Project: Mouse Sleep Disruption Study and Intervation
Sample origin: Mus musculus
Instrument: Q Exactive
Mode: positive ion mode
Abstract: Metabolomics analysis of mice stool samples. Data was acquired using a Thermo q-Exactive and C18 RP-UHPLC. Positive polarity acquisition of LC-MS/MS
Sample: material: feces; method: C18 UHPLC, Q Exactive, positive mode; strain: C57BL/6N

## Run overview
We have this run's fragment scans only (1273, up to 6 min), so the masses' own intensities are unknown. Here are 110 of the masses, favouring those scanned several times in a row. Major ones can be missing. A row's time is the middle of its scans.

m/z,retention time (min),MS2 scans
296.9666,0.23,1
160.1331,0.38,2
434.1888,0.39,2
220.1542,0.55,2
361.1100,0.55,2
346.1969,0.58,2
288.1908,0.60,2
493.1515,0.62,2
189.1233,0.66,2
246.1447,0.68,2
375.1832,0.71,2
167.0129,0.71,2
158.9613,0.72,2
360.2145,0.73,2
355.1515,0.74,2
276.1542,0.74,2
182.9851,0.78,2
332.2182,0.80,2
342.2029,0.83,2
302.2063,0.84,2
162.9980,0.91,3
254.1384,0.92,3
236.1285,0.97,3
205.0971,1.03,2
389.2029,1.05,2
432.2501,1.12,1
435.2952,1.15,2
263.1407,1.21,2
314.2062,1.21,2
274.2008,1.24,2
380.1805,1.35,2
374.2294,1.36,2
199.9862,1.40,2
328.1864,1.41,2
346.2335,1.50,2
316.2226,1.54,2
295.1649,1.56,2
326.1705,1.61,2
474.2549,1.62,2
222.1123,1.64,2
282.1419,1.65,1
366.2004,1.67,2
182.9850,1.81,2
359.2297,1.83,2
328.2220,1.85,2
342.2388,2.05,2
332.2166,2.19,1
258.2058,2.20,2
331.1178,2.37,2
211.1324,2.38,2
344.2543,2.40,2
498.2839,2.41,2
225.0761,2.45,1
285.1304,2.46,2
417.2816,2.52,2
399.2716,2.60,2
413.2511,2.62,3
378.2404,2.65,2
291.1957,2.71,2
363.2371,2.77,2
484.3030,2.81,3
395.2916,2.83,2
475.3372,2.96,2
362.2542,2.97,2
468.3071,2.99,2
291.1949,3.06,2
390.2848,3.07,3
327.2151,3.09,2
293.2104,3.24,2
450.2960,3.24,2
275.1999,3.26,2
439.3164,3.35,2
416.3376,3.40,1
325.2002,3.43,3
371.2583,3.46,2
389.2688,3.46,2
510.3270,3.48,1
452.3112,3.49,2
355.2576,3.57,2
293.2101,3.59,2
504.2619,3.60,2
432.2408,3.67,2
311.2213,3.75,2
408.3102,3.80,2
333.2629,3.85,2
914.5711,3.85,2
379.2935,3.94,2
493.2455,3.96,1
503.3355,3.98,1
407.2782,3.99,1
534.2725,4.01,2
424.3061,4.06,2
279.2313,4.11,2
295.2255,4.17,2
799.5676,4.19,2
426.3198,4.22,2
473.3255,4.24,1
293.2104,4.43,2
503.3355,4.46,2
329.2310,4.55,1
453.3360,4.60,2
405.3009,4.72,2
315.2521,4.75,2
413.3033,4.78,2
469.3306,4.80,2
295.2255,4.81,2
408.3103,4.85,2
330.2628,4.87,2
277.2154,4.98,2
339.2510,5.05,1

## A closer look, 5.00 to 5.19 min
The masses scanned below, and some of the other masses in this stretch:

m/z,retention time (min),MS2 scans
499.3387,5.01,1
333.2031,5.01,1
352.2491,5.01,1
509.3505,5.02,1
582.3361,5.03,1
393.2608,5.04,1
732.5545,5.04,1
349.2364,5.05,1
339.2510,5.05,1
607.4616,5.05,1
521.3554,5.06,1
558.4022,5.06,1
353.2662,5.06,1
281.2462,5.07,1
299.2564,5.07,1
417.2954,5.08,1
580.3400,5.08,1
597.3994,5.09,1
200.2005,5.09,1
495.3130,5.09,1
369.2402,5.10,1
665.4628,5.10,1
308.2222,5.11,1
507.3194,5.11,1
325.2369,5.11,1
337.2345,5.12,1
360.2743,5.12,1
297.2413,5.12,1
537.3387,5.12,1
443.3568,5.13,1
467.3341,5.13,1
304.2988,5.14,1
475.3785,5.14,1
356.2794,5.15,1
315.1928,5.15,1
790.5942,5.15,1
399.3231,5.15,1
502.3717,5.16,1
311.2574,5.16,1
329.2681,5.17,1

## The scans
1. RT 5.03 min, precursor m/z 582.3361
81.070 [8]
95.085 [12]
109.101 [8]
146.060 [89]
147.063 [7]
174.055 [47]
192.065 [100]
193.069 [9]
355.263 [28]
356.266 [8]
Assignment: Fragments with one fitting formula: 109.101 C8H13+, 95.085 C7H11+, 81.070 C6H9+. No confident formula. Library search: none.

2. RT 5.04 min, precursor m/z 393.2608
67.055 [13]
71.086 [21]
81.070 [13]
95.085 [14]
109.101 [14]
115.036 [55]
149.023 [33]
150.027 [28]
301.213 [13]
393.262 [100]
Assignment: C21H38NaO5+; most likely C21H38O5 as [M+Na]+. No structure assigned. Estimated probability 0.90.
Peak formulas, by exact mass:
  m/z 67.055 C5H7+
  m/z 71.086 C5H11+
  m/z 81.070 C6H9+
  m/z 95.085 C7H11+
  m/z 109.101 C8H13+
  m/z 115.036 C3H8NaO3+
  m/z 301.213 C18H30NaO2+ (loss of C3H8O3)
  m/z 393.262 C21H38NaO5+ (precursor)

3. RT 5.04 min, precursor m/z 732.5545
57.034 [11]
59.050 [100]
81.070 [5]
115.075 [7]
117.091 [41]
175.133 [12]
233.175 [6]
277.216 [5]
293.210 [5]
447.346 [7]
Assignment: Fragments with one fitting formula: 59.050 C3H7O+, 57.034 C3H5O+. Candidate ion formulas, none certain: C47H74NO5+, score 0.16. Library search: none.

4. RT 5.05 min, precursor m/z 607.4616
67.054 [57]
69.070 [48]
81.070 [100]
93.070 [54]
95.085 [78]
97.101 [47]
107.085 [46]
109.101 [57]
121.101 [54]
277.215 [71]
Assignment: Fragments with one fitting formula: 109.101 C8H13+, 107.085 C8H11+, 97.101 C7H13+, 95.085 C7H11+, 93.070 C7H9+, 81.070 C6H9+, 69.070 C5H9+, 67.054 C5H7+. No confident formula. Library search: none.

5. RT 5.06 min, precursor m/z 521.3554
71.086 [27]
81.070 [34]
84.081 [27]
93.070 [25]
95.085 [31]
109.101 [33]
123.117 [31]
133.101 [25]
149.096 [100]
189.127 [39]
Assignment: Fragments with one fitting formula: 133.101 C10H13+, 123.117 C9H15+, 109.101 C8H13+, 95.085 C7H11+, 93.070 C7H9+, 84.081 C5H10N+, 81.070 C6H9+, 71.086 C5H11+. Often a marker: 84.081 (lysine or pipecolate immonium); isomers are possible. No confident formula. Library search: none.

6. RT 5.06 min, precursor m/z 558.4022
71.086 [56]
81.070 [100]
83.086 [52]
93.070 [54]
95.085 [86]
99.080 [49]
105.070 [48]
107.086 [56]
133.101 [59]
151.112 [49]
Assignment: Fragments with one fitting formula: 133.101 C10H13+, 107.086 C8H11+, 105.070 C8H9+, 95.085 C7H11+, 93.070 C7H9+, 83.086 C6H11+, 81.070 C6H9+, 71.086 C5H11+. Candidate ion formulas, none certain: C30H56NO8+, score 0.14. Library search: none.

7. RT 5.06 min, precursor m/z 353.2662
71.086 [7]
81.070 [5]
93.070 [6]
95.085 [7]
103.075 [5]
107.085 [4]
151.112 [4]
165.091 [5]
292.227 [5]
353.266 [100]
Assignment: Ion formula probably C21H37O4+. A better scan would help confirm this. Estimated probability 0.69.
Peak formulas, by exact mass:
  m/z 71.086 C5H11+
  m/z 81.070 C6H9+
  m/z 93.070 C7H9+
  m/z 95.085 C7H11+
  m/z 103.075 C5H11O2+
  m/z 107.085 C8H11+
  m/z 151.112 C10H15O+
  m/z 165.091 C10H13O2+
  m/z 353.266 C21H37O4+ (precursor)

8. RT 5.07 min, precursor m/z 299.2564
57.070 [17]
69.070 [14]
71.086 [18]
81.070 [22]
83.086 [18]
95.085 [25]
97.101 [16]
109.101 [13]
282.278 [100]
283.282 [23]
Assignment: Composition C18H35O3+; not identified further. Estimated probability 0.99.
Peak formulas, by exact mass:
  m/z 57.070 C4H9+
  m/z 69.070 C5H9+
  m/z 71.086 C5H11+
  m/z 81.070 C6H9+
  m/z 83.086 C6H11+
  m/z 95.085 C7H11+
  m/z 97.101 C7H13+
  m/z 109.101 C8H13+

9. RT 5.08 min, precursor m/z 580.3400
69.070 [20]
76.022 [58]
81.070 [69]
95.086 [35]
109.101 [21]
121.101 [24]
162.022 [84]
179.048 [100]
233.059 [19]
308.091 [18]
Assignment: C30H50N3O6S+; most likely C30H49N3O6S as [M+H]+. No structure assigned. Estimated probability 0.88. Likely class: Carboxylic acids and derivatives.
Candidates for C30H49N3O6S [M+H]+, with the chance of each:
  CC(C)=CCCC(C)=CCCC(C)=CCCC(C)=CCSCC(NC(=O)CCC(N)C(=O)O)C(=O)NCC(=O)O (0.47)
  CC(C)=CCCC(C)=CCCC(C)=CCCC(C)=CCNC(CCC(=O)NC(CS)C(=O)NCC(=O)O)C(=O)O (0.14)
  something else (0.39)
Peak formulas, by exact mass:
  m/z 69.070 C5H9+
  m/z 76.022 C2H6NS+
  m/z 81.070 C6H9+
  m/z 95.086 C7H11+
  m/z 109.101 C8H13+
  m/z 162.022 C5H8NO3S+

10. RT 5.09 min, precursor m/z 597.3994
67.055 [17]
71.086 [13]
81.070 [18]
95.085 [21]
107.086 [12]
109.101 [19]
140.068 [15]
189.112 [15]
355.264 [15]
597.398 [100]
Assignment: Fragments with one fitting formula: 109.101 C8H13+, 107.086 C8H11+, 95.085 C7H11+, 81.070 C6H9+, 71.086 C5H11+, 67.055 C5H7+. No confident formula. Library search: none.

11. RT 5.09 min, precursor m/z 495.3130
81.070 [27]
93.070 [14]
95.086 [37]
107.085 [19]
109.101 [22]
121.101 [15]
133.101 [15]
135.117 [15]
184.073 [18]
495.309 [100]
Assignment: Fragments with one fitting formula: 135.117 C10H15+, 133.101 C10H13+, 109.101 C8H13+, 107.085 C8H11+, 95.086 C7H11+, 93.070 C7H9+, 81.070 C6H9+. No confident formula. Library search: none.

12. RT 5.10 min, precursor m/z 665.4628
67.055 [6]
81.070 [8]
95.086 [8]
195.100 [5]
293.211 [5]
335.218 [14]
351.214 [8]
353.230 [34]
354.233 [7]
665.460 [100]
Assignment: C36H66NaO9+; most likely C36H66O9 as [M+Na]+. No structure assigned. Estimated probability 0.76.
Peak formulas, by exact mass:
  m/z 67.055 C5H7+
  m/z 81.070 C6H9+
  m/z 95.086 C7H11+
  m/z 195.100 C9H16NaO3+
  m/z 293.211 C18H29O3+
  m/z 335.218 C18H32NaO4+
  m/z 665.460 C36H66NaO9+ (precursor)

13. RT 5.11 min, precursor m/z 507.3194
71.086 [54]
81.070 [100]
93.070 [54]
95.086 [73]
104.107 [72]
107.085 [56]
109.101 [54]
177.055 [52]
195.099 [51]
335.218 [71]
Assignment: Fragments with one fitting formula: 109.101 C8H13+, 107.085 C8H11+, 104.107 C5H14NO+, 95.086 C7H11+, 93.070 C7H9+, 81.070 C6H9+, 71.086 C5H11+. Often a marker: 104.107 (choline); isomers are possible. No confident formula. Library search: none.

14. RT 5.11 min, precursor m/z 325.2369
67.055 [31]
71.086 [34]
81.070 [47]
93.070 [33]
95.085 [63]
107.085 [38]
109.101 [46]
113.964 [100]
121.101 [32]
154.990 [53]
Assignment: Composition C19H33O4+; not identified further. Estimated probability 0.99.
Peak formulas, by exact mass:
  m/z 67.055 C5H7+
  m/z 71.086 C5H11+
  m/z 81.070 C6H9+
  m/z 93.070 C7H9+
  m/z 95.085 C7H11+
  m/z 107.085 C8H11+
  m/z 109.101 C8H13+

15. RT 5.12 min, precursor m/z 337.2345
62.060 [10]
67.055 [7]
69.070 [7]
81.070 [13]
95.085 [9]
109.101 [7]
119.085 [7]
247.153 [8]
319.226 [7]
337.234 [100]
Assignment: Fragments with one fitting formula: 119.085 C9H11+, 109.101 C8H13+, 95.085 C7H11+, 81.070 C6H9+, 69.070 C5H9+, 67.055 C5H7+, 62.060 C2H8NO+. No confident formula. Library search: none.

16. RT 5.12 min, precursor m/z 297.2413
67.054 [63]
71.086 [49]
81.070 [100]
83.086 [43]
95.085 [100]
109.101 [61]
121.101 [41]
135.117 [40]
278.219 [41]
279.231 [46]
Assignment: A weak lead: FA 18:1;O2, C18H34O4, [M+H-H2O]+. Estimated probability 0.53.
Peak formulas, by exact mass:
  m/z 67.054 C5H7+
  m/z 71.086 C5H11+
  m/z 81.070 C6H9+
  m/z 83.086 C6H11+
  m/z 95.085 C7H11+
  m/z 109.101 C8H13+
  m/z 135.117 C10H15+
  m/z 279.231 C18H31O2+ (loss of H2O)

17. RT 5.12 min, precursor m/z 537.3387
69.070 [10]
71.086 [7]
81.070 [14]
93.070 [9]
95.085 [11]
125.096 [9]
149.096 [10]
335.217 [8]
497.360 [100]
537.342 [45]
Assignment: Ion formula probably C28H50NaO8+. A better scan would help confirm this. Much of the strong signal is not assigned to this ion.

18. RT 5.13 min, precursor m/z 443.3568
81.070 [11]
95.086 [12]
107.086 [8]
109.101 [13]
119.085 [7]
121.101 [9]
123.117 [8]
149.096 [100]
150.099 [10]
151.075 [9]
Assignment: Candidate ion formulas, none certain: C23H47N4O4+, score 0.60. Top candidate: [M+H]+ of C23H46N4O4. Under C23H47N4O4+: fragments: 151.075 C9H11O2+, 149.096 C10H13O+, 123.117 C9H15+, 119.085 C9H11+, 109.101 C8H13+, 107.086 C8H11+, 95.086 C7H11+, 81.070 C6H9+. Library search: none.

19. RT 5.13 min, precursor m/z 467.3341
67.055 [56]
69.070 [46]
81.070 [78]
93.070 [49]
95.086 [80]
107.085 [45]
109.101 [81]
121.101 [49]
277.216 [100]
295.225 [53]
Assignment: Ion formula probably C27H47O6+. Estimated probability 0.60.
Peak formulas, by exact mass:
  m/z 67.055 C5H7+
  m/z 69.070 C5H9+
  m/z 81.070 C6H9+
  m/z 93.070 C7H9+
  m/z 95.086 C7H11+
  m/z 107.085 C8H11+
  m/z 109.101 C8H13+
  m/z 277.216 C18H29O2+
  m/z 295.225 C18H31O3+

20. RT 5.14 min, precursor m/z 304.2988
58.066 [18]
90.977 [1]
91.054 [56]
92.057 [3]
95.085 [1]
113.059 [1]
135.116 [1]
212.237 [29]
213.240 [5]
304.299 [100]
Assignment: [M]+ of C21H38N; probably Benzododecinium, CCCCCCCCCCCC[N+](C)(C)Cc1ccccc1 or a near isomer. Estimated probability 0.82. Likely class: Benzene and substituted derivatives.
Peak formulas, by exact mass:
  m/z 58.066 C3H8N+
  m/z 91.054 C7H7+
  m/z 212.237 C14H30N+ (loss of C7H8)
  m/z 304.299 C21H38N+ (precursor)

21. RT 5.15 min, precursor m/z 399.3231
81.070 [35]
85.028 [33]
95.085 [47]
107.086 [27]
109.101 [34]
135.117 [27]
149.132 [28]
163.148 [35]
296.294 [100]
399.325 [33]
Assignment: Composition C27H43O2+; not identified further. Estimated probability 1.00.
Peak formulas, by exact mass:
  m/z 81.070 C6H9+
  m/z 85.028 C4H5O2+
  m/z 95.085 C7H11+
  m/z 107.086 C8H11+
  m/z 109.101 C8H13+
  m/z 135.117 C10H15+
  m/z 149.132 C11H17+
  m/z 163.148 C12H19+
  m/z 399.325 C27H43O2+ (precursor)

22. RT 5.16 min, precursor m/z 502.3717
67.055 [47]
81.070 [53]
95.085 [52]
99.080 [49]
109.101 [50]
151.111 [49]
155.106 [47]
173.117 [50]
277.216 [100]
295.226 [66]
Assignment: Fragments with one fitting formula: 109.101 C8H13+, 95.085 C7H11+, 81.070 C6H9+, 67.055 C5H7+. Candidate ion formulas, none certain: C27H52NO7+, score 0.49. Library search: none. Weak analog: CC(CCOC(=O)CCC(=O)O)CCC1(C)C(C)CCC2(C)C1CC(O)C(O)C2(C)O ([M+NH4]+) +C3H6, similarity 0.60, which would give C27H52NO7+.

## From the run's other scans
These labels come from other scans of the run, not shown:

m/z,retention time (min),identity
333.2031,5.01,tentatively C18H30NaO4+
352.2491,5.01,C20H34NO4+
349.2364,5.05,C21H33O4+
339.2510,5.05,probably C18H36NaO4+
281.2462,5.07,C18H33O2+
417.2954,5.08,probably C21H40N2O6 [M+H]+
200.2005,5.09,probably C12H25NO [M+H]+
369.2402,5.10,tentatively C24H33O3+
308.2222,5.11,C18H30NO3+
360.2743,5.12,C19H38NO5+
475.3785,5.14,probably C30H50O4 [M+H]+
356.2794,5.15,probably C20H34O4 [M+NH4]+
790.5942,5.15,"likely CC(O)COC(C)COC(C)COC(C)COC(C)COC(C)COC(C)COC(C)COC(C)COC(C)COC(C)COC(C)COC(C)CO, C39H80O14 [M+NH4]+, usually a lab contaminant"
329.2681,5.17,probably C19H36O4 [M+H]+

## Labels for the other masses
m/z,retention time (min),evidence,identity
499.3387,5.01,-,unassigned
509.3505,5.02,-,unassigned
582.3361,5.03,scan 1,unassigned
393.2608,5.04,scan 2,probably C21H38O5 [M+Na]+
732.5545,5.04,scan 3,unassigned
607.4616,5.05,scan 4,unassigned
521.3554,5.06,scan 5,unassigned
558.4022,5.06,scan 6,unassigned
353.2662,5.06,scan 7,tentatively C21H37O4+
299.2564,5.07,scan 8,C18H35O3+
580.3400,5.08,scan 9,probably C30H49N3O6S [M+H]+
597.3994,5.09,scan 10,unassigned
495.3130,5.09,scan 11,unassigned
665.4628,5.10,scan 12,probably C36H66O9 [M+Na]+
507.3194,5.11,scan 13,unassigned
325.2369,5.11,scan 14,C19H33O4+
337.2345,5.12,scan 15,unassigned
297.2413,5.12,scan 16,"tentatively FA 18:1;O2, C18H34O4 [M+H-H2O]+"
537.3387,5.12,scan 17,tentatively C28H50NaO8+ (the spectrum may be mixed)
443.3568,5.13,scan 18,unassigned
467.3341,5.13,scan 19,tentatively C27H47O6+
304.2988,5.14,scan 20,"likely Benzododecinium or an isomer, C21H38N [M]+, usually a lab contaminant"
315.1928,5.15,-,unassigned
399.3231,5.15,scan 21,C27H43O2+
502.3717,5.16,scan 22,unassigned
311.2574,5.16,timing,probably [M+H-H2O]+ of the molecule that gives 329.2681 (C19H36O4)

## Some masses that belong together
- At 5.17 min, 2 masses probably come from one molecule, C19H36O4: 329.2681 [M+H]+ and 311.2574 [M+H-H2O]+.